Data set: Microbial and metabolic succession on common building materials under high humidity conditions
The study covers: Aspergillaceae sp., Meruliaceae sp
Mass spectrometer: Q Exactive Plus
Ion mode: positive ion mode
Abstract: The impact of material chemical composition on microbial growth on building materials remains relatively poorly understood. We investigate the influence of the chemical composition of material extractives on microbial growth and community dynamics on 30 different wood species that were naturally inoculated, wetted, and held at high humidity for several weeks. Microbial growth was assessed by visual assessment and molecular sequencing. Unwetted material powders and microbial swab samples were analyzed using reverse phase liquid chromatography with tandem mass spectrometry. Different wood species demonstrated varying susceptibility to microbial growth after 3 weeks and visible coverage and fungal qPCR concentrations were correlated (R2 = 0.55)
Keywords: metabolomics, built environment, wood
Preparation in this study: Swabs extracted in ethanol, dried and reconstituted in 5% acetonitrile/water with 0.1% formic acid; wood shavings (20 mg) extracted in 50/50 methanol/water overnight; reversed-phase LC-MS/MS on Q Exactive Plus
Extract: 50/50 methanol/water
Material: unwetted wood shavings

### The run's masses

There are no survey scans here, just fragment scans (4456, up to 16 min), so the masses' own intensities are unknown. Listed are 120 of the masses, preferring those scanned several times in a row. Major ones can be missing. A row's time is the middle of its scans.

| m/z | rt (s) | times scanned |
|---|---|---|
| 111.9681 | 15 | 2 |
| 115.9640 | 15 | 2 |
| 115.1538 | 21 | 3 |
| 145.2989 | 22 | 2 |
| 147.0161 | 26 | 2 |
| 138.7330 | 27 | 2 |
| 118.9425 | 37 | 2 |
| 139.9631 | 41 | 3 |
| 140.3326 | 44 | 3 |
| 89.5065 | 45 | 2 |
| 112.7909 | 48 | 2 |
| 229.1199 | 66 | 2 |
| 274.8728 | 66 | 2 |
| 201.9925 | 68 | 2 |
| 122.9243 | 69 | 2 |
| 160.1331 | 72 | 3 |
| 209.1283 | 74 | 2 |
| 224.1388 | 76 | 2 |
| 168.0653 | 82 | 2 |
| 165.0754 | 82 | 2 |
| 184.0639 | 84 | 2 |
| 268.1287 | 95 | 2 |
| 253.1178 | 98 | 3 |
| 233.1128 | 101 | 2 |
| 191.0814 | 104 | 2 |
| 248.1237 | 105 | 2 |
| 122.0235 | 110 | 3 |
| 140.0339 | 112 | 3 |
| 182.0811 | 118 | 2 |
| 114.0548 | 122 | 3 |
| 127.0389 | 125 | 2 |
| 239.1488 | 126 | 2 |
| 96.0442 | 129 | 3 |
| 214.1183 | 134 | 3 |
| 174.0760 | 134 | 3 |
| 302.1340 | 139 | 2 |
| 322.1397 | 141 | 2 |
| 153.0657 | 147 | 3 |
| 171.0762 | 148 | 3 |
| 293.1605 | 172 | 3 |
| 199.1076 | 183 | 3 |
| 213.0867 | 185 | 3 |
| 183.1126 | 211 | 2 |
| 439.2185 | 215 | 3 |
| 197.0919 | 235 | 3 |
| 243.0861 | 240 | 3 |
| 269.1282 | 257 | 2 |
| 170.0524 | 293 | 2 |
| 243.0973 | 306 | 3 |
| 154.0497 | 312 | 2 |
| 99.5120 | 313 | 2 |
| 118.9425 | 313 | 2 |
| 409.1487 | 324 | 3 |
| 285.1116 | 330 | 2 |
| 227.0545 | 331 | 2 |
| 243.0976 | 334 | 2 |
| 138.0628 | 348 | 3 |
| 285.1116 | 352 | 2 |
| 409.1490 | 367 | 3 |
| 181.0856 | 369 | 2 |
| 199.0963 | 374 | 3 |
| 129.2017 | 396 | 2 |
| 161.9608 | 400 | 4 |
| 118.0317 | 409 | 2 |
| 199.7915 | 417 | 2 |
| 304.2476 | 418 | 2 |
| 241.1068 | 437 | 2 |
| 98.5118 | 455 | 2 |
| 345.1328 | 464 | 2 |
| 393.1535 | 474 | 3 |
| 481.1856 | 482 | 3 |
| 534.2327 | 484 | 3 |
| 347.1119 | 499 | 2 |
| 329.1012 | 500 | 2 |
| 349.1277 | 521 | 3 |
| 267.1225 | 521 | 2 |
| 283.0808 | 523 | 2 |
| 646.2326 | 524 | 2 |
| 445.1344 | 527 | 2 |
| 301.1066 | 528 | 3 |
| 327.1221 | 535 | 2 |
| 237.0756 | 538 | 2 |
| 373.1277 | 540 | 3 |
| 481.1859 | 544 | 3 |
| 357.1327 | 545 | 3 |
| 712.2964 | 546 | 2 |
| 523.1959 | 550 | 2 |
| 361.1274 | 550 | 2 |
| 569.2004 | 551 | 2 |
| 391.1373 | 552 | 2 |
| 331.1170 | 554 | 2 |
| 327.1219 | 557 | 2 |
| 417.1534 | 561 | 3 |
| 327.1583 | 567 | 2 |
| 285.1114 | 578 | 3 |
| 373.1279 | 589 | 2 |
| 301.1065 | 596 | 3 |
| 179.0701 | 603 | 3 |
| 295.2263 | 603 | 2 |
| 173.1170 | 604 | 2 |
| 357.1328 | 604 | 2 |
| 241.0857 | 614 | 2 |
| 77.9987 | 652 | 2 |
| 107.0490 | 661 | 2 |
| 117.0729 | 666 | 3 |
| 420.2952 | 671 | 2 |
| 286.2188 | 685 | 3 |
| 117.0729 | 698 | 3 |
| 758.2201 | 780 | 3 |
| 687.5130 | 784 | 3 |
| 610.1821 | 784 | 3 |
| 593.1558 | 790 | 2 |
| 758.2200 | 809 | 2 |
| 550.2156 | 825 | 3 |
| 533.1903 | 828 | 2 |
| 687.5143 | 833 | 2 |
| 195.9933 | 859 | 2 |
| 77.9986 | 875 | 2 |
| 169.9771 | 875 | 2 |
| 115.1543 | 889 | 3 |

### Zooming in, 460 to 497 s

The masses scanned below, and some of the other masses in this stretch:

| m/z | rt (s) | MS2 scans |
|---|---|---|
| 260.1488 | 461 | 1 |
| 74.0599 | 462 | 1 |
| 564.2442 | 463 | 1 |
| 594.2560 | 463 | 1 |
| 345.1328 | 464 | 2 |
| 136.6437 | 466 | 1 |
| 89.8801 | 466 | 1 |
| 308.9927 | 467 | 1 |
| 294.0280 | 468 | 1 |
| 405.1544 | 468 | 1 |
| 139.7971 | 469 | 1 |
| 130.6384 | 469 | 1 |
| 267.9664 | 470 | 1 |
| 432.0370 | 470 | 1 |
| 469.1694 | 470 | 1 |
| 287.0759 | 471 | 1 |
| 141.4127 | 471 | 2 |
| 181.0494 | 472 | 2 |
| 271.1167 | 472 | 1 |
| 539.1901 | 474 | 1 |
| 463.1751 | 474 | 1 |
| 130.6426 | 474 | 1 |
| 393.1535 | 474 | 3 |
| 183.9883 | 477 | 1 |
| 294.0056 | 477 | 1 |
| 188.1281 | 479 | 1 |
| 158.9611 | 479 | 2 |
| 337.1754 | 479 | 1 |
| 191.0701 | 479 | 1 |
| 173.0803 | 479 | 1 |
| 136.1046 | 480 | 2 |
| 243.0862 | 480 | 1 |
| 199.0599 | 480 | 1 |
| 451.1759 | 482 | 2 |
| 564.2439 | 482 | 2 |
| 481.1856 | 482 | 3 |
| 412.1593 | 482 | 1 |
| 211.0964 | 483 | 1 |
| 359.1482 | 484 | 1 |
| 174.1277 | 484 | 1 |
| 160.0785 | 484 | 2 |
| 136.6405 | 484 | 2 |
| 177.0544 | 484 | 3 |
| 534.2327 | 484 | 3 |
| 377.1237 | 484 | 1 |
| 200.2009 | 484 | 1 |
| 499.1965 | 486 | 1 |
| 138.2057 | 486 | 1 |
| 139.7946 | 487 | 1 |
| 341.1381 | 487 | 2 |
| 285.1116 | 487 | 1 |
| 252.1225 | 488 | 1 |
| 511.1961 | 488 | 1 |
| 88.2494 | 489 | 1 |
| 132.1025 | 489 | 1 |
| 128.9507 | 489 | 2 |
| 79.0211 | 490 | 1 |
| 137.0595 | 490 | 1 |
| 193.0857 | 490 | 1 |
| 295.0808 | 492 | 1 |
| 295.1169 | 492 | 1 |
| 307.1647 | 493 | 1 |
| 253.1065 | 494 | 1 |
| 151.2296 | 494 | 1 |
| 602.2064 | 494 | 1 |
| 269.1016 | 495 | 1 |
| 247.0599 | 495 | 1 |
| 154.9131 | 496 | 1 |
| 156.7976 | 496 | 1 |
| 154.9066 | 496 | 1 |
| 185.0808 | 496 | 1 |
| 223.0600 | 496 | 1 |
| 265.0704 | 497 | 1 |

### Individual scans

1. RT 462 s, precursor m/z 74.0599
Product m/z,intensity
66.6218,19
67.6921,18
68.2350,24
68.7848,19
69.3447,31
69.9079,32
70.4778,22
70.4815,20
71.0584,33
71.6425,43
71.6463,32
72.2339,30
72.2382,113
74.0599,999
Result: Tentative composition C3H8NO+.

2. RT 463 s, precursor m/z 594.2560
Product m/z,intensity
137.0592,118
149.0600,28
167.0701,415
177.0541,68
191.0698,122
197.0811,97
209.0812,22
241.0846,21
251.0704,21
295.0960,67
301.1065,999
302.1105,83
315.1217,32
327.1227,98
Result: Ion C29H40NO12+, likely [M+NH4]+ of C29H36O12; structure open. Estimated probability 0.99.
Annotated peaks: m/z 137.0592 C8H9O2+ | m/z 167.0701 C9H11O3+ | m/z 177.0541 C10H9O3+ | m/z 191.0698 C11H11O3+ | m/z 197.0811 C10H13O4+ | m/z 295.0960 C18H15O4+ | m/z 301.1065 C17H17O5+ | m/z 327.1227 C19H19O5+

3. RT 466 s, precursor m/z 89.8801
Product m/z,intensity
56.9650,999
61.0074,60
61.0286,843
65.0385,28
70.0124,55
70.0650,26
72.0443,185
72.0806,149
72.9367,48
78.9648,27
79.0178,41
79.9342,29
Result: Unassigned.

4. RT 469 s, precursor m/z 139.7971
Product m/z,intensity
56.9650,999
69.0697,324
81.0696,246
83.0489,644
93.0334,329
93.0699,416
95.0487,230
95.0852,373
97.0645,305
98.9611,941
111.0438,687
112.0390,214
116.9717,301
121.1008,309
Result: Unknown.

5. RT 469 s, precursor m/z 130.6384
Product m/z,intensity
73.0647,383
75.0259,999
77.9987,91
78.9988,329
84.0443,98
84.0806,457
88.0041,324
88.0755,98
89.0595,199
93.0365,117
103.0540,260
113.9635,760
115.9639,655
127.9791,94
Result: Not annotated.

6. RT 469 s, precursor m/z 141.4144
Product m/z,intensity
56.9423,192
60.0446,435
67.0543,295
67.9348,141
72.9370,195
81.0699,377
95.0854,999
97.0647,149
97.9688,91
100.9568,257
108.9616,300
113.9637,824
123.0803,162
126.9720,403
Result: No confident match or formula.

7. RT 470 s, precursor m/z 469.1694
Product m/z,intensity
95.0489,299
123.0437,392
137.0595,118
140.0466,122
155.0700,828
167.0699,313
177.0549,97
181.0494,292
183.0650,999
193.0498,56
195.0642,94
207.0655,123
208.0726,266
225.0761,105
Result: Composition C22H29O11+; not identified further. Estimated probability 0.98.
Annotated peaks: m/z 95.0489 C6H7O+ | m/z 123.0437 C7H7O2+ | m/z 137.0595 C8H9O2+ | m/z 140.0466 C7H8O3+• | m/z 155.0700 C8H11O3+ | m/z 167.0699 C9H11O3+ | m/z 177.0549 C10H9O3+ | m/z 181.0494 C9H9O4+ | m/z 183.0650 C9H11O4+ | m/z 193.0498 C10H9O4+ | m/z 195.0642 C10H11O4+ | m/z 207.0655 C11H11O4+ | m/z 208.0726 C11H12O4+• | m/z 225.0761 C11H13O5+

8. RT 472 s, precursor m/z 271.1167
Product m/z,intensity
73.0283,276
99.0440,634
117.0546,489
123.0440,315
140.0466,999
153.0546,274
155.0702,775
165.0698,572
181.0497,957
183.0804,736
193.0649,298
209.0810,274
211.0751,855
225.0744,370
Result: Ion C13H19O6+, likely [M+H]+ of C13H18O6; structure open. Estimated probability 0.96.
Annotated peaks: m/z 73.0283 C3H5O2+ | m/z 99.0440 C5H7O2+ | m/z 117.0546 C5H9O3+ | m/z 123.0440 C7H7O2+ | m/z 140.0466 C7H8O3+• | m/z 153.0546 C8H9O3+ | m/z 155.0702 C8H11O3+ | m/z 181.0497 C9H9O4+ | m/z 209.0810 C11H13O4+ | m/z 225.0744 C11H13O5+

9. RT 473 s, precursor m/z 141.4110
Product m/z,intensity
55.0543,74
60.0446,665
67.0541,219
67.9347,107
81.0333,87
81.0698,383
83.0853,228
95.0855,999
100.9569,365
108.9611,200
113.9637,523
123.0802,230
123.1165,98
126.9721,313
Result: Unknown.

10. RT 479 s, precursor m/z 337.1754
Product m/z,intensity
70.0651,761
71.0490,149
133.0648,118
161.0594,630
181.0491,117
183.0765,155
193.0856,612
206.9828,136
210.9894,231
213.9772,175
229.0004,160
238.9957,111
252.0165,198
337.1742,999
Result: Tentative composition C17H25N2O5+. Estimated probability 0.57.
Annotated peaks: m/z 70.0651 C4H8N+ | m/z 71.0490 C4H7O+ | m/z 133.0648 C9H9O+ | m/z 161.0594 C10H9O2+ | m/z 181.0491 C9H9O4+ | m/z 183.0765 C8H11N2O3+ | m/z 193.0856 C11H13O3+ | m/z 337.1742 C17H25N2O5+ precursor

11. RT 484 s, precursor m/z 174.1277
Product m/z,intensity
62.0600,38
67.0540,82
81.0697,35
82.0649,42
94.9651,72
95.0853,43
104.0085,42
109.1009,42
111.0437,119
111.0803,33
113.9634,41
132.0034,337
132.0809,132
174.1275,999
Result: Tentative composition C12H16N+. The call may need more than this one scan.

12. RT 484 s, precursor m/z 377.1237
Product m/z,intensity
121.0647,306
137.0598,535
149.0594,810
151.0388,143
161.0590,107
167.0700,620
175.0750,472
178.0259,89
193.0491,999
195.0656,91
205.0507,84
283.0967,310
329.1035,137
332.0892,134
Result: Ion C19H21O8+, likely [M+H]+ of C19H20O8; structure open. Estimated probability 0.80.
Annotated peaks: m/z 121.0647 C8H9O+ | m/z 137.0598 C8H9O2+ | m/z 149.0594 C9H9O2+ | m/z 151.0388 C8H7O3+ | m/z 161.0590 C10H9O2+ | m/z 167.0700 C9H11O3+ | m/z 175.0750 C11H11O2+ | m/z 193.0491 C10H9O4+ | m/z 195.0656 C10H11O4+ | m/z 283.0967 C17H15O4+ | m/z 329.1035 C18H17O6+ | m/z 332.0892 C17H16O7+•

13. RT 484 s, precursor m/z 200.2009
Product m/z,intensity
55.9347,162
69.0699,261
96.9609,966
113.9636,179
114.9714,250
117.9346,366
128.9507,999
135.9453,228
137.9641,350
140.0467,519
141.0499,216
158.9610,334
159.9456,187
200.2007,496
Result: Tentative composition C12H26NO+. This scan alone may not settle the call. Some main peaks are unassigned, so the spectrum may be mixed.

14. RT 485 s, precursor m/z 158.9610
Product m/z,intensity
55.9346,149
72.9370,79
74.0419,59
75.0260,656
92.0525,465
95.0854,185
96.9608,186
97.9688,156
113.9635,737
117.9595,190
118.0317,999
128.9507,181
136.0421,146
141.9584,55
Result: Reads as inorganic or metal-containing ion. This scan alone may not settle the call. Estimated probability 0.78.

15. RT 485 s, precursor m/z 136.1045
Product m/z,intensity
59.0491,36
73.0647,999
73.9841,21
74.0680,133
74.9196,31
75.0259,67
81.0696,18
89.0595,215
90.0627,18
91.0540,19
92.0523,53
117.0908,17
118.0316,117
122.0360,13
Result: [M+H]+ of C6H14O3, probably 2-(2-Ethoxyethoxy)ethanol, CCOCCOCCO. Estimated probability 0.76. Class: Organooxygen compounds. What was isolated is the M+1 isotope of that ion.

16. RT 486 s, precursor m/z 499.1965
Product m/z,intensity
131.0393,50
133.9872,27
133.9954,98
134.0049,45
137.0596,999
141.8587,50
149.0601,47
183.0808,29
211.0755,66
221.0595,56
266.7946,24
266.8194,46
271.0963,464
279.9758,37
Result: Tentative composition C27H31O9+. This ion alone may not settle the call. Estimated probability 0.69.
Annotated peaks: m/z 137.0596 C8H9O2+ | m/z 149.0601 C9H9O2+ | m/z 211.0755 C14H11O2+ | m/z 221.0595 C15H9O2+ | m/z 271.0963 C16H15O4+

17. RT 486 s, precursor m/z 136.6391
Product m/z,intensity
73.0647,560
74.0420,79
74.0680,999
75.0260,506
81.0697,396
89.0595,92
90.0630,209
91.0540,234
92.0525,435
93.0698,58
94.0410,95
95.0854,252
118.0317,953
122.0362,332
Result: No annotation.

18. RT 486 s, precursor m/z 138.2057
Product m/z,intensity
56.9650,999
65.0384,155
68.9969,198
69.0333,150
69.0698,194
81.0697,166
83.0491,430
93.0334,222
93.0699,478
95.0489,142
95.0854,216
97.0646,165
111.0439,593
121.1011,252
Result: No annotation.

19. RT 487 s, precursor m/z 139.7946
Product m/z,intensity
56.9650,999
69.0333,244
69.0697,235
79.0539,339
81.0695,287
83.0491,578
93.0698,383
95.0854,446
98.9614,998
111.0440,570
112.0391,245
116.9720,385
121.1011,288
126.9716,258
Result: Unassigned.

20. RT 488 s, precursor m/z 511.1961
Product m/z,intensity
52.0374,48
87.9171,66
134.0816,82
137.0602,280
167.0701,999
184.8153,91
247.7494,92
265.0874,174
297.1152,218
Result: By mass alone: 137.0602 C8H9O2+, 134.0816 C5H12NO3+.

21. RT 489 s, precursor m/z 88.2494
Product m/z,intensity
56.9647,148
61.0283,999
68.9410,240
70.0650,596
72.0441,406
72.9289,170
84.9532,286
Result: Unassigned.

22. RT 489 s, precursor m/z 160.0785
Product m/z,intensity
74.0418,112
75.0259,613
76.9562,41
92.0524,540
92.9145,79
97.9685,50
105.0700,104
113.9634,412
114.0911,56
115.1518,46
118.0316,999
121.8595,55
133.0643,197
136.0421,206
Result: Tentative composition C7H14NOS+. Estimated probability 0.57.
Annotated peaks: m/z 75.0259 C3H7S+ | m/z 92.0524 C3H10NS+ | m/z 114.0911 C6H12NO+ | m/z 118.0316 C4H8NOS+

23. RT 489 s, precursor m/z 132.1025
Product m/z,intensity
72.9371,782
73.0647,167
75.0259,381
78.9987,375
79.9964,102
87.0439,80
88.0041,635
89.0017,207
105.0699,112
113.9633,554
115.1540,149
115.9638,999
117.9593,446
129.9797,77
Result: Tentative composition C6H14NO2+. This scan alone may not settle the call. Some main peaks are unassigned, so the spectrum may be mixed.

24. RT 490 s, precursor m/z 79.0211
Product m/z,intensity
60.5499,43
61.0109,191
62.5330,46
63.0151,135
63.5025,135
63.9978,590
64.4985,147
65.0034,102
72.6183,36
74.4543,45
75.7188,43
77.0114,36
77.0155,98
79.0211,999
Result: [M+H]+ of C2H6OS; a weak lead is Dimethyl sulfoxide, C[S+](C)[O-] or something close to it. Estimated probability 0.70.
Annotated peaks: m/z 61.0109 C2H5S+ | m/z 79.0211 C2H7OS+ precursor
Chance of each structure for C2H6OS [M+H]+: Dimethyl sulfoxide, C[S+](C)[O-] 0.39 | 2-Mercaptoethanol, OCCS 0.12 | something else 0.49

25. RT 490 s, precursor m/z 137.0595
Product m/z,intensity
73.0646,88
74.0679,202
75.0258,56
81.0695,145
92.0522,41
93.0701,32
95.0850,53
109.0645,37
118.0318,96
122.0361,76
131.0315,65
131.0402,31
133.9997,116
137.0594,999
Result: Composition C8H9O2+; not identified further.

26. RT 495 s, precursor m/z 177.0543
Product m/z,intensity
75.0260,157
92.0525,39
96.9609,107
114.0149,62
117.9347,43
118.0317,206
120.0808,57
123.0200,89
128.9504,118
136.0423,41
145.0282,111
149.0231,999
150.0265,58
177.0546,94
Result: Likely Monoethyl phthalate, CCOC(=O)c1ccccc1C(=O)O or a close isomer (C10H10O4, [M+H-H2O]+). Estimated probability 0.74.
Annotated peaks: m/z 145.0282 C9H5O2+ | m/z 149.0231 C8H5O3+ | m/z 177.0546 C10H9O3+ precursor
Chance of each structure for C10H10O4 [M+H-H2O]+: Monoethyl phthalate, CCOC(=O)c1ccccc1C(=O)O 0.49 | something else 0.51

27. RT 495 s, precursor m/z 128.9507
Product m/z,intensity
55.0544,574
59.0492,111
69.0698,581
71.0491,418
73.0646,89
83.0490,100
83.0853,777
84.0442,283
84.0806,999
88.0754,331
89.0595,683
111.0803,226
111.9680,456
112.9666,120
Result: Unassigned.

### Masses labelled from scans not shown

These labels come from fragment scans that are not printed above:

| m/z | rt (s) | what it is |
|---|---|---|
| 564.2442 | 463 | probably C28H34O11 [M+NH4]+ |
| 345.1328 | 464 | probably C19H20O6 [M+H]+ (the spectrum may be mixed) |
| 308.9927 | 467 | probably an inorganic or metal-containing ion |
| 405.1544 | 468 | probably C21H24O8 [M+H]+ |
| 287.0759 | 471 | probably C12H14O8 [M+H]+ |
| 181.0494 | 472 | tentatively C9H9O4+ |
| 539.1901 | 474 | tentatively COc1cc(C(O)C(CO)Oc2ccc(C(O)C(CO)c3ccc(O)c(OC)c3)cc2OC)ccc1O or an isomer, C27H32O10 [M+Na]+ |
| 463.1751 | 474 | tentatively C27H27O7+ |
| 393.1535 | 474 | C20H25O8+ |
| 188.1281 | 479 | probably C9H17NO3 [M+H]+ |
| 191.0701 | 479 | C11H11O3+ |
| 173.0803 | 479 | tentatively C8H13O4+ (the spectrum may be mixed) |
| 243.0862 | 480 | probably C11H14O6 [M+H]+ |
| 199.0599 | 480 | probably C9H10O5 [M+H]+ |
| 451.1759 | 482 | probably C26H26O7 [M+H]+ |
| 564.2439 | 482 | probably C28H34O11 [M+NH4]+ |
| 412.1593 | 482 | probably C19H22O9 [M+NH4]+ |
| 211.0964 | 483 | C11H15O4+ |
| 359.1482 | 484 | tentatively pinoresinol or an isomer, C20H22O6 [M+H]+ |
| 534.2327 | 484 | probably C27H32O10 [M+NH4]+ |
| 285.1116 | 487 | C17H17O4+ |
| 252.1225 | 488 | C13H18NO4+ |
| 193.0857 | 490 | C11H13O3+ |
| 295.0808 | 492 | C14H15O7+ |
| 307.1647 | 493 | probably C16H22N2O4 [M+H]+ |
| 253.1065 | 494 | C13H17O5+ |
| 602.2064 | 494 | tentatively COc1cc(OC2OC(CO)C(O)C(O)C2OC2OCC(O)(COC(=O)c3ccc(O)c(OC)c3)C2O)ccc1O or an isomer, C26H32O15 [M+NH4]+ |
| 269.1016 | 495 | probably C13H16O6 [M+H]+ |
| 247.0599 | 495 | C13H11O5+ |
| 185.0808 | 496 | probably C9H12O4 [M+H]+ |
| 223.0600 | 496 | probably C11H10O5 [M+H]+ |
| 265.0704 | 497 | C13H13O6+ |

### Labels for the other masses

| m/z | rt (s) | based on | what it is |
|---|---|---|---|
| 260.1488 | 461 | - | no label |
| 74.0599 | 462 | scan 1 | tentatively C3H8NO+ |
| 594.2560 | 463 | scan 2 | probably C29H36O12 [M+NH4]+ |
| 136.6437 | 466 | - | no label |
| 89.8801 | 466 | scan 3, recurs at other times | no label (perhaps background, or a peak's tail) |
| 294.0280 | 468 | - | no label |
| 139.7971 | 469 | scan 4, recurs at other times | no label (perhaps background, or a peak's tail) |
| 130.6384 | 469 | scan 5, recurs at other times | no label (perhaps background, or a peak's tail) |
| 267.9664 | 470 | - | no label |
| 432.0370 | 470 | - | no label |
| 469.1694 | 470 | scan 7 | C22H29O11+ |
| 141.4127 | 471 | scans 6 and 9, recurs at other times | no label (perhaps background, or a peak's tail) |
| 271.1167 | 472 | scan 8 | probably C13H18O6 [M+H]+ |
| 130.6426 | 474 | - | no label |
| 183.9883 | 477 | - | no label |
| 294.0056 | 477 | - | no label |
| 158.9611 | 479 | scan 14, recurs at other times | probably an inorganic or metal-containing ion (perhaps background, or a peak's tail) |
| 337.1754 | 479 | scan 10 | tentatively C17H25N2O5+ |
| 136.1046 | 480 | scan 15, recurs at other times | perhaps an isotope peak of C6H15O3+ (perhaps background, or a peak's tail) |
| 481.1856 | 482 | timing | probably [M+H-2H2O]+ of the molecule that gives 534.2327 (C27H32O10) |
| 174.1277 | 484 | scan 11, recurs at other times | tentatively C12H16N+ (perhaps background, or a peak's tail) |
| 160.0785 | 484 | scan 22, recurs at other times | tentatively C7H14NOS+ (perhaps background, or a peak's tail) |
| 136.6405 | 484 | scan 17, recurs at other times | no label (perhaps background, or a peak's tail) |
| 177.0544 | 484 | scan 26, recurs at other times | likely Monoethyl phthalate or an isomer, C10H10O4 [M+H-H2O]+, usually a lab contaminant (perhaps background, or a peak's tail) |
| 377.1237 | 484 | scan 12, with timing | probably [M+H-H2O]+ of the molecule that gives 412.1593 (C19H22O9) |
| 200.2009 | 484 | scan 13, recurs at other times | tentatively C12H26NO+ (the spectrum may be mixed) (perhaps background, or a peak's tail) |
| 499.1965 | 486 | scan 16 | tentatively C27H31O9+ |
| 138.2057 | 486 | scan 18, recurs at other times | no label (perhaps background, or a peak's tail) |
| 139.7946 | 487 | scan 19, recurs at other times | no label (perhaps background, or a peak's tail) |
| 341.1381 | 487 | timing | probably [M+H-H2O]+ of the molecule that gives 359.1482 (tentatively pinoresinol or an isomer) |
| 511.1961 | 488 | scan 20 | no label |
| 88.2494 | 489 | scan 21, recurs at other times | no label (perhaps background, or a peak's tail) |
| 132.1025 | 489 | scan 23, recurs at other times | tentatively C6H14NO2+ (the spectrum may be mixed) (perhaps background, or a peak's tail) |
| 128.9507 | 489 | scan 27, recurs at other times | no label (perhaps background, or a peak's tail) |
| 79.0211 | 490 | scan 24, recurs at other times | tentatively Dimethyl sulfoxide or an isomer, C2H6OS [M+H]+, usually a lab contaminant (perhaps background, or a peak's tail) |
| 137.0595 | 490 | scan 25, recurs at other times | probably C8H9O2+ (perhaps background, or a peak's tail) |
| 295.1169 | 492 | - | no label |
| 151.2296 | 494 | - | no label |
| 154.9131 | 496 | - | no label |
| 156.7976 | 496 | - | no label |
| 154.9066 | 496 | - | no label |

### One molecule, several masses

- At 482 s, 2 masses probably come from one molecule, C19H22O9: 412.1593 [M+NH4]+ and 377.1237 [M+H-H2O]+.
- At 484 s, 2 masses probably come from one molecule, tentatively pinoresinol or an isomer (C20H22O6): 359.1482 [M+H]+ and 341.1381 [M+H-H2O]+.
- At 484 s, 2 masses probably come from one molecule, C27H32O10: 534.2327 [M+NH4]+ and 481.1856 [M+H-2H2O]+.